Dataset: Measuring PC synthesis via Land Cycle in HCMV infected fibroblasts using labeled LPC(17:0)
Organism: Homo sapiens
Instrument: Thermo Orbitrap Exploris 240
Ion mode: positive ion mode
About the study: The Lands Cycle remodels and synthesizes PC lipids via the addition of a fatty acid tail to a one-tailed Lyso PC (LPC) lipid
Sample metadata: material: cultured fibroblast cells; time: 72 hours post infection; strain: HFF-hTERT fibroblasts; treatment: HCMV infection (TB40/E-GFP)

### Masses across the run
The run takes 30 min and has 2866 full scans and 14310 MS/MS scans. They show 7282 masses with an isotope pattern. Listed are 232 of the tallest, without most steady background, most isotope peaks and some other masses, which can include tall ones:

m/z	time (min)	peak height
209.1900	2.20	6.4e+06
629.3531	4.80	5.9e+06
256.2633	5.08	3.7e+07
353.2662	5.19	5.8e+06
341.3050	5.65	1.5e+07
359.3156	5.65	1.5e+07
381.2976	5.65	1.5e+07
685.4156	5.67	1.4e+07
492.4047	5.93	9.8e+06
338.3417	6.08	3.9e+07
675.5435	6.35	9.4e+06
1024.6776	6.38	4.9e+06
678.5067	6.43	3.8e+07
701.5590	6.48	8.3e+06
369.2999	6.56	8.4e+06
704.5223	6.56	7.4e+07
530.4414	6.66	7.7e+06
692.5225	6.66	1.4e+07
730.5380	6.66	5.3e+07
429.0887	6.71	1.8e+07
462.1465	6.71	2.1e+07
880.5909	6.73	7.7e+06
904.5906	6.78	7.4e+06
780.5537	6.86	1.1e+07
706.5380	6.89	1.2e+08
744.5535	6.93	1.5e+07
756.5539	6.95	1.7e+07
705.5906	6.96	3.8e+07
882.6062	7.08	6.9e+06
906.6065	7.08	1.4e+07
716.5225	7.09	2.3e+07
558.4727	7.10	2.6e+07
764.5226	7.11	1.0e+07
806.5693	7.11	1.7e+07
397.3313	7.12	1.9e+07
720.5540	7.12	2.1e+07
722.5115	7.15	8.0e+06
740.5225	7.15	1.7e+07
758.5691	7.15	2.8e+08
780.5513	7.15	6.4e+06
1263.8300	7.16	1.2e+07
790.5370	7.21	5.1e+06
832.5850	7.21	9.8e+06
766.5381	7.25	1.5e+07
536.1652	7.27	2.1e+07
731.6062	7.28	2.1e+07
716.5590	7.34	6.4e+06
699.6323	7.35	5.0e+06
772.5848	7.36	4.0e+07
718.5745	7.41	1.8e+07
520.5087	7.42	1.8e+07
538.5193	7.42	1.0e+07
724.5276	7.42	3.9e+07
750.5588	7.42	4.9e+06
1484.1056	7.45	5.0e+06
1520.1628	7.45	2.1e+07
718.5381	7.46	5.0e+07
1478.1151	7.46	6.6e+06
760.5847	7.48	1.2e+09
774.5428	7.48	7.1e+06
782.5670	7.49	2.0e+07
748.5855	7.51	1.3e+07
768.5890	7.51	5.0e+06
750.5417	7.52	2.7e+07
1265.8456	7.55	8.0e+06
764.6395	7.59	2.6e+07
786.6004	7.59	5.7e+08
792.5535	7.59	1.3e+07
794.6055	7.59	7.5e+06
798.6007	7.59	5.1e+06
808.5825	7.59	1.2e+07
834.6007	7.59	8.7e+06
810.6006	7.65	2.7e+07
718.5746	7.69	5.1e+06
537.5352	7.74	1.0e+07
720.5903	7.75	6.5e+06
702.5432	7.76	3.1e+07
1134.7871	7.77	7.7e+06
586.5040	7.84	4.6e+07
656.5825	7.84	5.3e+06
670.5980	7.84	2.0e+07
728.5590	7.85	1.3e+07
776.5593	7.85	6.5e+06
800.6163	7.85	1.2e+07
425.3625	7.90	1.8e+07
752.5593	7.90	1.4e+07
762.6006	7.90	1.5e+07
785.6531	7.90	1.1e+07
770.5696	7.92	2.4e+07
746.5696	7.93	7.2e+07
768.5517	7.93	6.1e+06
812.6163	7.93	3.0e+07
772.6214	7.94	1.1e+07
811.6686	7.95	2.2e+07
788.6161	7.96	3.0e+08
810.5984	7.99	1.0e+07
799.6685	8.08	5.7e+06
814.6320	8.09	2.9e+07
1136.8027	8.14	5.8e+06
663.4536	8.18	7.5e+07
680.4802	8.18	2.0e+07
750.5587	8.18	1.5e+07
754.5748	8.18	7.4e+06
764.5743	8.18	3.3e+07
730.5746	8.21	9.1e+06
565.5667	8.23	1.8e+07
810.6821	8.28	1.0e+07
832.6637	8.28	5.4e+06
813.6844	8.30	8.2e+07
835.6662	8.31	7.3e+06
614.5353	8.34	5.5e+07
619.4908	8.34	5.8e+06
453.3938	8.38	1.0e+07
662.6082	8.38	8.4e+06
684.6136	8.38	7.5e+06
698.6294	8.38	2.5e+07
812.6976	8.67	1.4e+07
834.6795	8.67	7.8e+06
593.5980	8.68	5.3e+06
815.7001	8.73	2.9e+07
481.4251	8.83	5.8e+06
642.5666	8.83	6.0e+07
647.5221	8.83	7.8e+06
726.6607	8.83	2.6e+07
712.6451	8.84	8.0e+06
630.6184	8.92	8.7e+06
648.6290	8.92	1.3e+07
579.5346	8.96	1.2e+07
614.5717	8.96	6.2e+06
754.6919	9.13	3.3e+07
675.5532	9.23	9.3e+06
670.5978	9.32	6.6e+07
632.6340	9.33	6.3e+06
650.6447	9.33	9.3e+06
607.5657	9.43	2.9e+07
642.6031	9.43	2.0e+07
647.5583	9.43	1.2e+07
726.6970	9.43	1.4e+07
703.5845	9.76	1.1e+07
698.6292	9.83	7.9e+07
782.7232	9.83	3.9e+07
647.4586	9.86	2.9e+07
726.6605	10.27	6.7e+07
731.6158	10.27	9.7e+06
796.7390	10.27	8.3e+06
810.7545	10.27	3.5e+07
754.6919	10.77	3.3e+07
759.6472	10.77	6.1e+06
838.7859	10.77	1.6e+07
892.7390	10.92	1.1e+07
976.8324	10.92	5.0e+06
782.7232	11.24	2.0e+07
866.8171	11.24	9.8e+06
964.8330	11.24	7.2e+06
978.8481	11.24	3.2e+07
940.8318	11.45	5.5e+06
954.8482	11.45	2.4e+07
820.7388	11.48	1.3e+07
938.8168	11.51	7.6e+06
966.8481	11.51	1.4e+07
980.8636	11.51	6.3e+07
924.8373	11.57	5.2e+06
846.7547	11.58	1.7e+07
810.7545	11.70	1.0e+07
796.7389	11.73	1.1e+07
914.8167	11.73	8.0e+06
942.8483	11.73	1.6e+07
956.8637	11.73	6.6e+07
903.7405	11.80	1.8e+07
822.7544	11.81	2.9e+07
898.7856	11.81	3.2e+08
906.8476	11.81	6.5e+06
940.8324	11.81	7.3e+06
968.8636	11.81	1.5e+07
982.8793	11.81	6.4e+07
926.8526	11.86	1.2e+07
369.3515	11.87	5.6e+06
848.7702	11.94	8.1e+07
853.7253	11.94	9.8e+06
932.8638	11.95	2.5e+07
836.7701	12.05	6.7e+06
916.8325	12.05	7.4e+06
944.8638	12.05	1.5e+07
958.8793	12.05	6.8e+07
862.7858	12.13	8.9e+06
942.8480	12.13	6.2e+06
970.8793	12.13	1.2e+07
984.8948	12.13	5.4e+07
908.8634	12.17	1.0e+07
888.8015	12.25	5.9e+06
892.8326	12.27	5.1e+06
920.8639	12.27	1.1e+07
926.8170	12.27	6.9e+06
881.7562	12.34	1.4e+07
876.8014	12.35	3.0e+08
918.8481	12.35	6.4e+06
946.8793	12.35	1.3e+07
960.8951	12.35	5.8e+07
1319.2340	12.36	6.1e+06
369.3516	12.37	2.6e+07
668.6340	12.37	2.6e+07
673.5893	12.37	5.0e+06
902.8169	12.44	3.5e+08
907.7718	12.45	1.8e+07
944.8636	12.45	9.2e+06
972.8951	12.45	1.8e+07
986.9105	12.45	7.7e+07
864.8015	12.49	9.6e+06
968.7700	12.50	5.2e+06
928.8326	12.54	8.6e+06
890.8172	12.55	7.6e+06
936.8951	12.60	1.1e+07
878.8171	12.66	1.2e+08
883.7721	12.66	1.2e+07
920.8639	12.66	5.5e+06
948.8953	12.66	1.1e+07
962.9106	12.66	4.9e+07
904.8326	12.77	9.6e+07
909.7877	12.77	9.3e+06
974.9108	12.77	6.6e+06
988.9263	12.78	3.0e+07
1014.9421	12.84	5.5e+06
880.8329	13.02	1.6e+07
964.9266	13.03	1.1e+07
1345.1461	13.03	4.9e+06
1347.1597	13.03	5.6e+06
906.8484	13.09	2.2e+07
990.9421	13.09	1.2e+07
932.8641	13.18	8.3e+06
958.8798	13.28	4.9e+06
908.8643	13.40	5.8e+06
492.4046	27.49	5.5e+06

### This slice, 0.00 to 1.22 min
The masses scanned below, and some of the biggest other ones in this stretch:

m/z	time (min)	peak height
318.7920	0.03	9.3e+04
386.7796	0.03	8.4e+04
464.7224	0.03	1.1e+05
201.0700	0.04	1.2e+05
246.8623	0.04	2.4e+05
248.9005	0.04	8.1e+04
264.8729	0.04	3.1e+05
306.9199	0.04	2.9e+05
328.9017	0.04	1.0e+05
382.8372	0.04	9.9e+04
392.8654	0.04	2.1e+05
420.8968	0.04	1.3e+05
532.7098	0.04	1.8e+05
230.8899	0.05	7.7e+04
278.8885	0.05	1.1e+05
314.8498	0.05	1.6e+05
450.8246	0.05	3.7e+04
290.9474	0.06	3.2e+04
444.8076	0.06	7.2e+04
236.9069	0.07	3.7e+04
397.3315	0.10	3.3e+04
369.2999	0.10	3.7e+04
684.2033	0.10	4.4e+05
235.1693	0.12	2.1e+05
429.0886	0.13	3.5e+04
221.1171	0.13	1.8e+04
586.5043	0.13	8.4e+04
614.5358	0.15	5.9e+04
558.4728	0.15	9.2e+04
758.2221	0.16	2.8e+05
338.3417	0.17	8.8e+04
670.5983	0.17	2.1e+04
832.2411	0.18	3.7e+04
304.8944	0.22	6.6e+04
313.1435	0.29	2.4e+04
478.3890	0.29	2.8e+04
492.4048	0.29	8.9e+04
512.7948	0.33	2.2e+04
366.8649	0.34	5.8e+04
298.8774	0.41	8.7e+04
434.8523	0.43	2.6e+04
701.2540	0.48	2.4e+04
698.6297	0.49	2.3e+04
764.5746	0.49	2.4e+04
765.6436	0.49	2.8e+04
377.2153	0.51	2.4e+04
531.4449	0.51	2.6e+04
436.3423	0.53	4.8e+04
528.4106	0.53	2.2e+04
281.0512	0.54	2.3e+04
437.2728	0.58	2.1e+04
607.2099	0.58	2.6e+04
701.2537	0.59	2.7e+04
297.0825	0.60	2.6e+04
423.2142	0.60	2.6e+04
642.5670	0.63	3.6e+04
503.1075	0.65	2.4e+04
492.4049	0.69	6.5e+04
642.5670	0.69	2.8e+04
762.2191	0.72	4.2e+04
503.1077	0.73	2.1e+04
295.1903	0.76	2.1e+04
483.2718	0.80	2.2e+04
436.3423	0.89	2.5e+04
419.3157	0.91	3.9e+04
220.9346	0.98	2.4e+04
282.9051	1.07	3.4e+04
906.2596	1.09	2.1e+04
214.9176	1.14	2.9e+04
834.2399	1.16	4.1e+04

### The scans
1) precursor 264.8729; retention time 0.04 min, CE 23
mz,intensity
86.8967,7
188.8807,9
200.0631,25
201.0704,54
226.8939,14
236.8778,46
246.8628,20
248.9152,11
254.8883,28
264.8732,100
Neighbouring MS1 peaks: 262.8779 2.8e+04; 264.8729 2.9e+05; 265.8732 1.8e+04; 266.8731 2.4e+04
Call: Likely inorganic or metal-containing ion. Estimated probability 0.65.

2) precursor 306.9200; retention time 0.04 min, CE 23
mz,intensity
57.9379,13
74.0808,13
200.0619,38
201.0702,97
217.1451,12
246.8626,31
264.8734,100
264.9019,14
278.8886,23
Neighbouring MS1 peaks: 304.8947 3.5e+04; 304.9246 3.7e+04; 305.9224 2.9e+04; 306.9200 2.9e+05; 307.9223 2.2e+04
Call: Precursor loses C2H4 to 278.8886, C3H6 to 264.8734.

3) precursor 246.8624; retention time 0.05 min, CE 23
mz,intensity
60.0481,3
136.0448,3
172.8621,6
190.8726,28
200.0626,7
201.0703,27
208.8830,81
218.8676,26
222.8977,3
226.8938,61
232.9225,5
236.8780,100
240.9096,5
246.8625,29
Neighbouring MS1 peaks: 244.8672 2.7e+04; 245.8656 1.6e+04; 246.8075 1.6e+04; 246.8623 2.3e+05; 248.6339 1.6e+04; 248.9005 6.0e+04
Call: Likely inorganic or metal-containing ion. Estimated probability 0.80.

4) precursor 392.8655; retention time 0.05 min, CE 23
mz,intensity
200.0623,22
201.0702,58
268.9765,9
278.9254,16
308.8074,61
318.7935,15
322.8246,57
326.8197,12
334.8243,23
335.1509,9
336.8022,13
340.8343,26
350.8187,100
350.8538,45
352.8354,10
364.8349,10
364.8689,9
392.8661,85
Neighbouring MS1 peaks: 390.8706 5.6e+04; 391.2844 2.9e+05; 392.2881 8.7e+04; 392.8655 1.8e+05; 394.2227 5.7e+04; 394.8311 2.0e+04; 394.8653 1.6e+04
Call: Likely inorganic or metal-containing ion. Estimated probability 0.65.

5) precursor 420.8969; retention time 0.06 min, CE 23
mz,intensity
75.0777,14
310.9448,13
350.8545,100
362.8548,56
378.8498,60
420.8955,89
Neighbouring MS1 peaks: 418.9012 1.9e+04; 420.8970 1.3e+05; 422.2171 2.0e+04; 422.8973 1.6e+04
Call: Likely inorganic or metal-containing ion. Estimated probability 0.65.

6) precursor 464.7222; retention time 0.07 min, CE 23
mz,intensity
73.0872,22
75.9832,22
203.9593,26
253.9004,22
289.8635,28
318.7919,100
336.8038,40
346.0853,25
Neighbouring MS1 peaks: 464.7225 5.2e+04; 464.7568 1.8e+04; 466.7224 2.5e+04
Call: Likely inorganic or metal-containing ion. Estimated probability 0.65.

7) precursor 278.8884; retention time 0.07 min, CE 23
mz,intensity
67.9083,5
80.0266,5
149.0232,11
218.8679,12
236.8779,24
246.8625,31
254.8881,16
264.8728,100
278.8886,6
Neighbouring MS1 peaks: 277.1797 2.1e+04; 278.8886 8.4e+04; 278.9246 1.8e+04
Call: Likely inorganic or metal-containing ion. Estimated probability 0.65.

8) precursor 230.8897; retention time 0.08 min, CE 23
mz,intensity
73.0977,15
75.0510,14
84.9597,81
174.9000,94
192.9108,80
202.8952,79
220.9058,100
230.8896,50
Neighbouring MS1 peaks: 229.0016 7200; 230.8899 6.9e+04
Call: Likely inorganic or metal-containing ion. Estimated probability 0.80.

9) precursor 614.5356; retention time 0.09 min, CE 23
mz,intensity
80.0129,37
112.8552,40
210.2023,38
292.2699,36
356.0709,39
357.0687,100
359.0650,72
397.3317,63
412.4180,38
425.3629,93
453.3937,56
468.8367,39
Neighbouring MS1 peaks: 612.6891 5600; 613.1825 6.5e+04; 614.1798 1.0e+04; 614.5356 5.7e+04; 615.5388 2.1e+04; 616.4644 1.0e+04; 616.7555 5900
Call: Ion formula probably C36H72NO6+. Much of the strong signal is not assigned to this ion.

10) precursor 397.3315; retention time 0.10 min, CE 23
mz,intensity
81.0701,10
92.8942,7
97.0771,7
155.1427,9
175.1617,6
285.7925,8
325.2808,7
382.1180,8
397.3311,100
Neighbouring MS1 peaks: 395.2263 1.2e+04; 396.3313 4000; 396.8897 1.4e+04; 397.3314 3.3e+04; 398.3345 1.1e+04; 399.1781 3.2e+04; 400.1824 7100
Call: Ion formula probably C24H45O4+. Possibly formed in the source.

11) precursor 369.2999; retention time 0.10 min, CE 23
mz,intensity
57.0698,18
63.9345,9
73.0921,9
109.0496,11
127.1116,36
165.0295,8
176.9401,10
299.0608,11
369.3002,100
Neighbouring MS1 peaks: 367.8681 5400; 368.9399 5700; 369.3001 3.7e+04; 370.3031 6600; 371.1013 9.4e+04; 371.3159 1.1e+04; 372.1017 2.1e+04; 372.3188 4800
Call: Ion formula probably C22H41O4+. Possibly formed in the source. Estimated probability 0.73.
Peaks:
  369.3002 C22H41O4+ precursor
  127.1116 C8H15O+
  109.0496 C3H9O4+
  57.0698 C4H9+

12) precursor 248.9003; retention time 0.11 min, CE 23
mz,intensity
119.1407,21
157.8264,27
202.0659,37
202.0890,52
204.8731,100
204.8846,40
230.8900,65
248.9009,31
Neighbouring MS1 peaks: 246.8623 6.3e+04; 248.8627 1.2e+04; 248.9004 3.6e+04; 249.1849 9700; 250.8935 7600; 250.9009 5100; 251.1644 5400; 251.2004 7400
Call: Likely inorganic or metal-containing ion. Estimated probability 0.65.

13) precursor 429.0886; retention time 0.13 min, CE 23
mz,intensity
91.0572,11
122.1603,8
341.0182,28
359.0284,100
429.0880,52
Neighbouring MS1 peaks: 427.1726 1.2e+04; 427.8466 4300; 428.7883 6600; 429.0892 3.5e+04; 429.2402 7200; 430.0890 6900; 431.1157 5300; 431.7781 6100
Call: Likely siloxane background ion. Estimated probability 0.95.

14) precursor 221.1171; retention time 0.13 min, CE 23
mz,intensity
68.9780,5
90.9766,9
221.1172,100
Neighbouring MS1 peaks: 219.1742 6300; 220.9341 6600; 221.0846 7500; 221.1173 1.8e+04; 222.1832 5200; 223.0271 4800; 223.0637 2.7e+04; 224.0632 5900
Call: Ion formula probably C13H17O3+. Possibly formed in the source.

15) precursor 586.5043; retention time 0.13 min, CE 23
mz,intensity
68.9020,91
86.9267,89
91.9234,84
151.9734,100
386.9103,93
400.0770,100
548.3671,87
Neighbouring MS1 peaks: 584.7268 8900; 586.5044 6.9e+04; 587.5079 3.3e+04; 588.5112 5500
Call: Ion formula probably C34H68NO6+. A better scan would help confirm this. Much of the strong signal is not assigned to this ion.

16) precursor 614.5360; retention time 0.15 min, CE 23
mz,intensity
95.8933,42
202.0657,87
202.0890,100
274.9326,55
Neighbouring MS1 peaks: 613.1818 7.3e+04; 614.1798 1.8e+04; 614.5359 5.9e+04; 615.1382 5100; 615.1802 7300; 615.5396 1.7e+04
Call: Ion formula probably C36H72NO6+. A better scan would help confirm this. Much of the strong signal is not assigned to this ion.

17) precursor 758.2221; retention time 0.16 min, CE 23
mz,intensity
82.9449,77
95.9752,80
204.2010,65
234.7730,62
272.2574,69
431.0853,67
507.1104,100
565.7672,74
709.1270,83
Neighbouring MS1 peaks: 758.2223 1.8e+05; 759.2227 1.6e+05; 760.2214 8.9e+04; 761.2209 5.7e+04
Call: Likely siloxane background ion. A better scan would help confirm this. Estimated probability 0.93.

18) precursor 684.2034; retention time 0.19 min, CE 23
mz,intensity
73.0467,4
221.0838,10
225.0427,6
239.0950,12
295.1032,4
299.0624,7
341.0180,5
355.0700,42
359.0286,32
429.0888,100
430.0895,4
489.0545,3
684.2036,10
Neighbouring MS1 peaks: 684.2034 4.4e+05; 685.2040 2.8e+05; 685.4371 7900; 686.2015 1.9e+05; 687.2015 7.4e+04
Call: Likely siloxane background ion. Estimated probability 0.95.

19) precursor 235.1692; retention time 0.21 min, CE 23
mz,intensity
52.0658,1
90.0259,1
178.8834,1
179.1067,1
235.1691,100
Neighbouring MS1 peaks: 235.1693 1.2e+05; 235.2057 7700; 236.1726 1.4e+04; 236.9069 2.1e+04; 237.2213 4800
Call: Ion formula probably C15H23O2+.

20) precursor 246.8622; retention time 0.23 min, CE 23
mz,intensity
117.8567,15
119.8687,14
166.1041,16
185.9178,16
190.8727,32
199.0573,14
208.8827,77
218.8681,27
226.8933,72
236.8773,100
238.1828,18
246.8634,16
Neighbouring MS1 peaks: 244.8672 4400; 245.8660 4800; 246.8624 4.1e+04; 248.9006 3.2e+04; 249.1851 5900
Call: Likely inorganic or metal-containing ion. Estimated probability 0.80.

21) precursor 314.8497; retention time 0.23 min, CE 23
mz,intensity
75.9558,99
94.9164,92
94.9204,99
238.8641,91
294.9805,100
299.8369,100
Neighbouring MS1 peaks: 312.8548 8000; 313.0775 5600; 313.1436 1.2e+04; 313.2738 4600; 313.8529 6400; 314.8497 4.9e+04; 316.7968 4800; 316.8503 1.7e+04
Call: Likely inorganic or metal-containing ion. Estimated probability 0.65.

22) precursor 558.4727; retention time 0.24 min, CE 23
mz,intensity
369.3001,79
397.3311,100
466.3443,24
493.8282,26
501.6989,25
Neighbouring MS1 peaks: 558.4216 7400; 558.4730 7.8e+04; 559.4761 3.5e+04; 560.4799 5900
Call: Ion formula probably C32H64NO6+.
Peaks:
  397.3311 C24H45O4+
  369.3001 C22H41O4+

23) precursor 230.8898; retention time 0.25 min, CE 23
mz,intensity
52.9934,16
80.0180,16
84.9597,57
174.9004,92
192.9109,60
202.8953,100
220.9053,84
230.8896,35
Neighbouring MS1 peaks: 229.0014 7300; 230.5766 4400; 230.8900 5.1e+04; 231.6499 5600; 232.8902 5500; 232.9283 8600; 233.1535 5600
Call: Likely inorganic or metal-containing ion. Estimated probability 0.80.

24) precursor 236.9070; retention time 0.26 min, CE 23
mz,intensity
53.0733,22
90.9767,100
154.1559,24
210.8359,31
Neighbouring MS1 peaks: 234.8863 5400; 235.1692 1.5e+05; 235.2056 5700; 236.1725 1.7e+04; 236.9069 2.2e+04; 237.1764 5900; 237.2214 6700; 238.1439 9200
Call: Likely inorganic or metal-containing ion. Estimated probability 0.65.

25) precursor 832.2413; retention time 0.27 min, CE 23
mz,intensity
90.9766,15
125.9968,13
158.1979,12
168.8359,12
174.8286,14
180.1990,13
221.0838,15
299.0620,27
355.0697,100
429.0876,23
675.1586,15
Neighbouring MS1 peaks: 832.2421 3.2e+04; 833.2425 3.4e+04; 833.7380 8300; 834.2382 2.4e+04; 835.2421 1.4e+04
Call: Likely siloxane background ion. A better scan would help confirm this. Estimated probability 0.93.

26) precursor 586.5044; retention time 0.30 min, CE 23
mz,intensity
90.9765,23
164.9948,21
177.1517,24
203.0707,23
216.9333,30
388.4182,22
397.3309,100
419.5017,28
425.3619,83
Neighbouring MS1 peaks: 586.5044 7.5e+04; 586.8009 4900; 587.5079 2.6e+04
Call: Ion formula probably C34H68NO6+. Estimated probability 0.84. Class: Glycerolipids.
Peaks:
  425.3619 C26H49O4+
  397.3309 C24H45O4+
  177.1517 C12H19N+•

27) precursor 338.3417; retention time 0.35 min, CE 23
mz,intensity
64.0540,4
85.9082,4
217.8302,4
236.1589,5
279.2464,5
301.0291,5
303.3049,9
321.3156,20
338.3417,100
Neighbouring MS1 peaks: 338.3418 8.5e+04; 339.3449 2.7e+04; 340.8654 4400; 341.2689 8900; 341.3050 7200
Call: Ion formula C22H44NO+; adduct and structure open. Estimated probability 0.99.
Peaks:
  338.3417 C22H44NO+ precursor
  321.3156 C22H41O+ loss of NH3
  303.3049 C22H39+ loss of H2O + NH3

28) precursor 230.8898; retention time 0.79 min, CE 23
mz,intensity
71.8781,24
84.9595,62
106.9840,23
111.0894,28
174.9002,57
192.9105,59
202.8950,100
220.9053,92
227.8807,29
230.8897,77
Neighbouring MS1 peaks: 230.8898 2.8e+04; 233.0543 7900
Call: Likely inorganic or metal-containing ion. Estimated probability 0.80.

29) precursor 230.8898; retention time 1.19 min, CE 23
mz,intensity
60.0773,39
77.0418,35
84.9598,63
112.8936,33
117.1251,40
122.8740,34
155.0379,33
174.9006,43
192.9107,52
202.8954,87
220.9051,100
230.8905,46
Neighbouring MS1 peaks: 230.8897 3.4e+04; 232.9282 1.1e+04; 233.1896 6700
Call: Likely inorganic or metal-containing ion. Estimated probability 0.80.

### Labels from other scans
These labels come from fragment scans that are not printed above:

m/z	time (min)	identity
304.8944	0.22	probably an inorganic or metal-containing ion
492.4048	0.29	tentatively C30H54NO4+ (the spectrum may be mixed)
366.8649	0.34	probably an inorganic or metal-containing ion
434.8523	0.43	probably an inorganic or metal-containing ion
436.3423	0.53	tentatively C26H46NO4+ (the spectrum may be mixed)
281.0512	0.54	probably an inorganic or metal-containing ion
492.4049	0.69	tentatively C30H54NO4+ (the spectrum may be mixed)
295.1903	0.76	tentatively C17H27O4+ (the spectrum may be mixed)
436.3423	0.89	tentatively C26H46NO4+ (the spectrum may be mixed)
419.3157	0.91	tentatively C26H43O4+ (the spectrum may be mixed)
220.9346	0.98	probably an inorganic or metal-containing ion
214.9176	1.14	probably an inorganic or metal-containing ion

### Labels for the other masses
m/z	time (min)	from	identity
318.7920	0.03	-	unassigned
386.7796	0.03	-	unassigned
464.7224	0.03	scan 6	probably an inorganic or metal-containing ion
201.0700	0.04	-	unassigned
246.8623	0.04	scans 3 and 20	probably an inorganic or metal-containing ion
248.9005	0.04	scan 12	probably an inorganic or metal-containing ion
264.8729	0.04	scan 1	probably an inorganic or metal-containing ion
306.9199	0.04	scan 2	unassigned
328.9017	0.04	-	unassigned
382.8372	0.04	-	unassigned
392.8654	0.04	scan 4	probably an inorganic or metal-containing ion
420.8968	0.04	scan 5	probably an inorganic or metal-containing ion
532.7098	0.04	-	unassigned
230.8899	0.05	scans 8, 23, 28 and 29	probably an inorganic or metal-containing ion
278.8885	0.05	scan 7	probably an inorganic or metal-containing ion
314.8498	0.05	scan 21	probably an inorganic or metal-containing ion
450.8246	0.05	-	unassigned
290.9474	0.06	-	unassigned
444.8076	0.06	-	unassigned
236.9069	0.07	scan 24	probably an inorganic or metal-containing ion
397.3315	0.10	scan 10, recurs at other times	tentatively C24H45O4+ (perhaps background, or a peak's tail)
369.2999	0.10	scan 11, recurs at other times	tentatively C22H41O4+ (perhaps background, or a peak's tail)
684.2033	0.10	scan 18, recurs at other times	probably a siloxane background ion (perhaps background, or a peak's tail)
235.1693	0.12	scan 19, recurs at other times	tentatively C15H23O2+ (perhaps background, or a peak's tail)
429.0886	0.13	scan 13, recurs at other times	probably a siloxane background ion (perhaps background, or a peak's tail)
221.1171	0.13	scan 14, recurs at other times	tentatively C13H17O3+ (perhaps background, or a peak's tail)
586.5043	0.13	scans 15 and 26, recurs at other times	tentatively C34H68NO6+ (the spectrum may be mixed) (perhaps background, or a peak's tail)
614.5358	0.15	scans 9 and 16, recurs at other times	tentatively C36H72NO6+ (the spectrum may be mixed) (perhaps background, or a peak's tail)
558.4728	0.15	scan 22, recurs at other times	tentatively C32H64NO6+ (perhaps background, or a peak's tail)
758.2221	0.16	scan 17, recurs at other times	probably a siloxane background ion (perhaps background, or a peak's tail)
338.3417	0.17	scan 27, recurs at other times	C22H44NO+ (perhaps background, or a peak's tail)
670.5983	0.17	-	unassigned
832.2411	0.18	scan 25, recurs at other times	probably a siloxane background ion (perhaps background, or a peak's tail)
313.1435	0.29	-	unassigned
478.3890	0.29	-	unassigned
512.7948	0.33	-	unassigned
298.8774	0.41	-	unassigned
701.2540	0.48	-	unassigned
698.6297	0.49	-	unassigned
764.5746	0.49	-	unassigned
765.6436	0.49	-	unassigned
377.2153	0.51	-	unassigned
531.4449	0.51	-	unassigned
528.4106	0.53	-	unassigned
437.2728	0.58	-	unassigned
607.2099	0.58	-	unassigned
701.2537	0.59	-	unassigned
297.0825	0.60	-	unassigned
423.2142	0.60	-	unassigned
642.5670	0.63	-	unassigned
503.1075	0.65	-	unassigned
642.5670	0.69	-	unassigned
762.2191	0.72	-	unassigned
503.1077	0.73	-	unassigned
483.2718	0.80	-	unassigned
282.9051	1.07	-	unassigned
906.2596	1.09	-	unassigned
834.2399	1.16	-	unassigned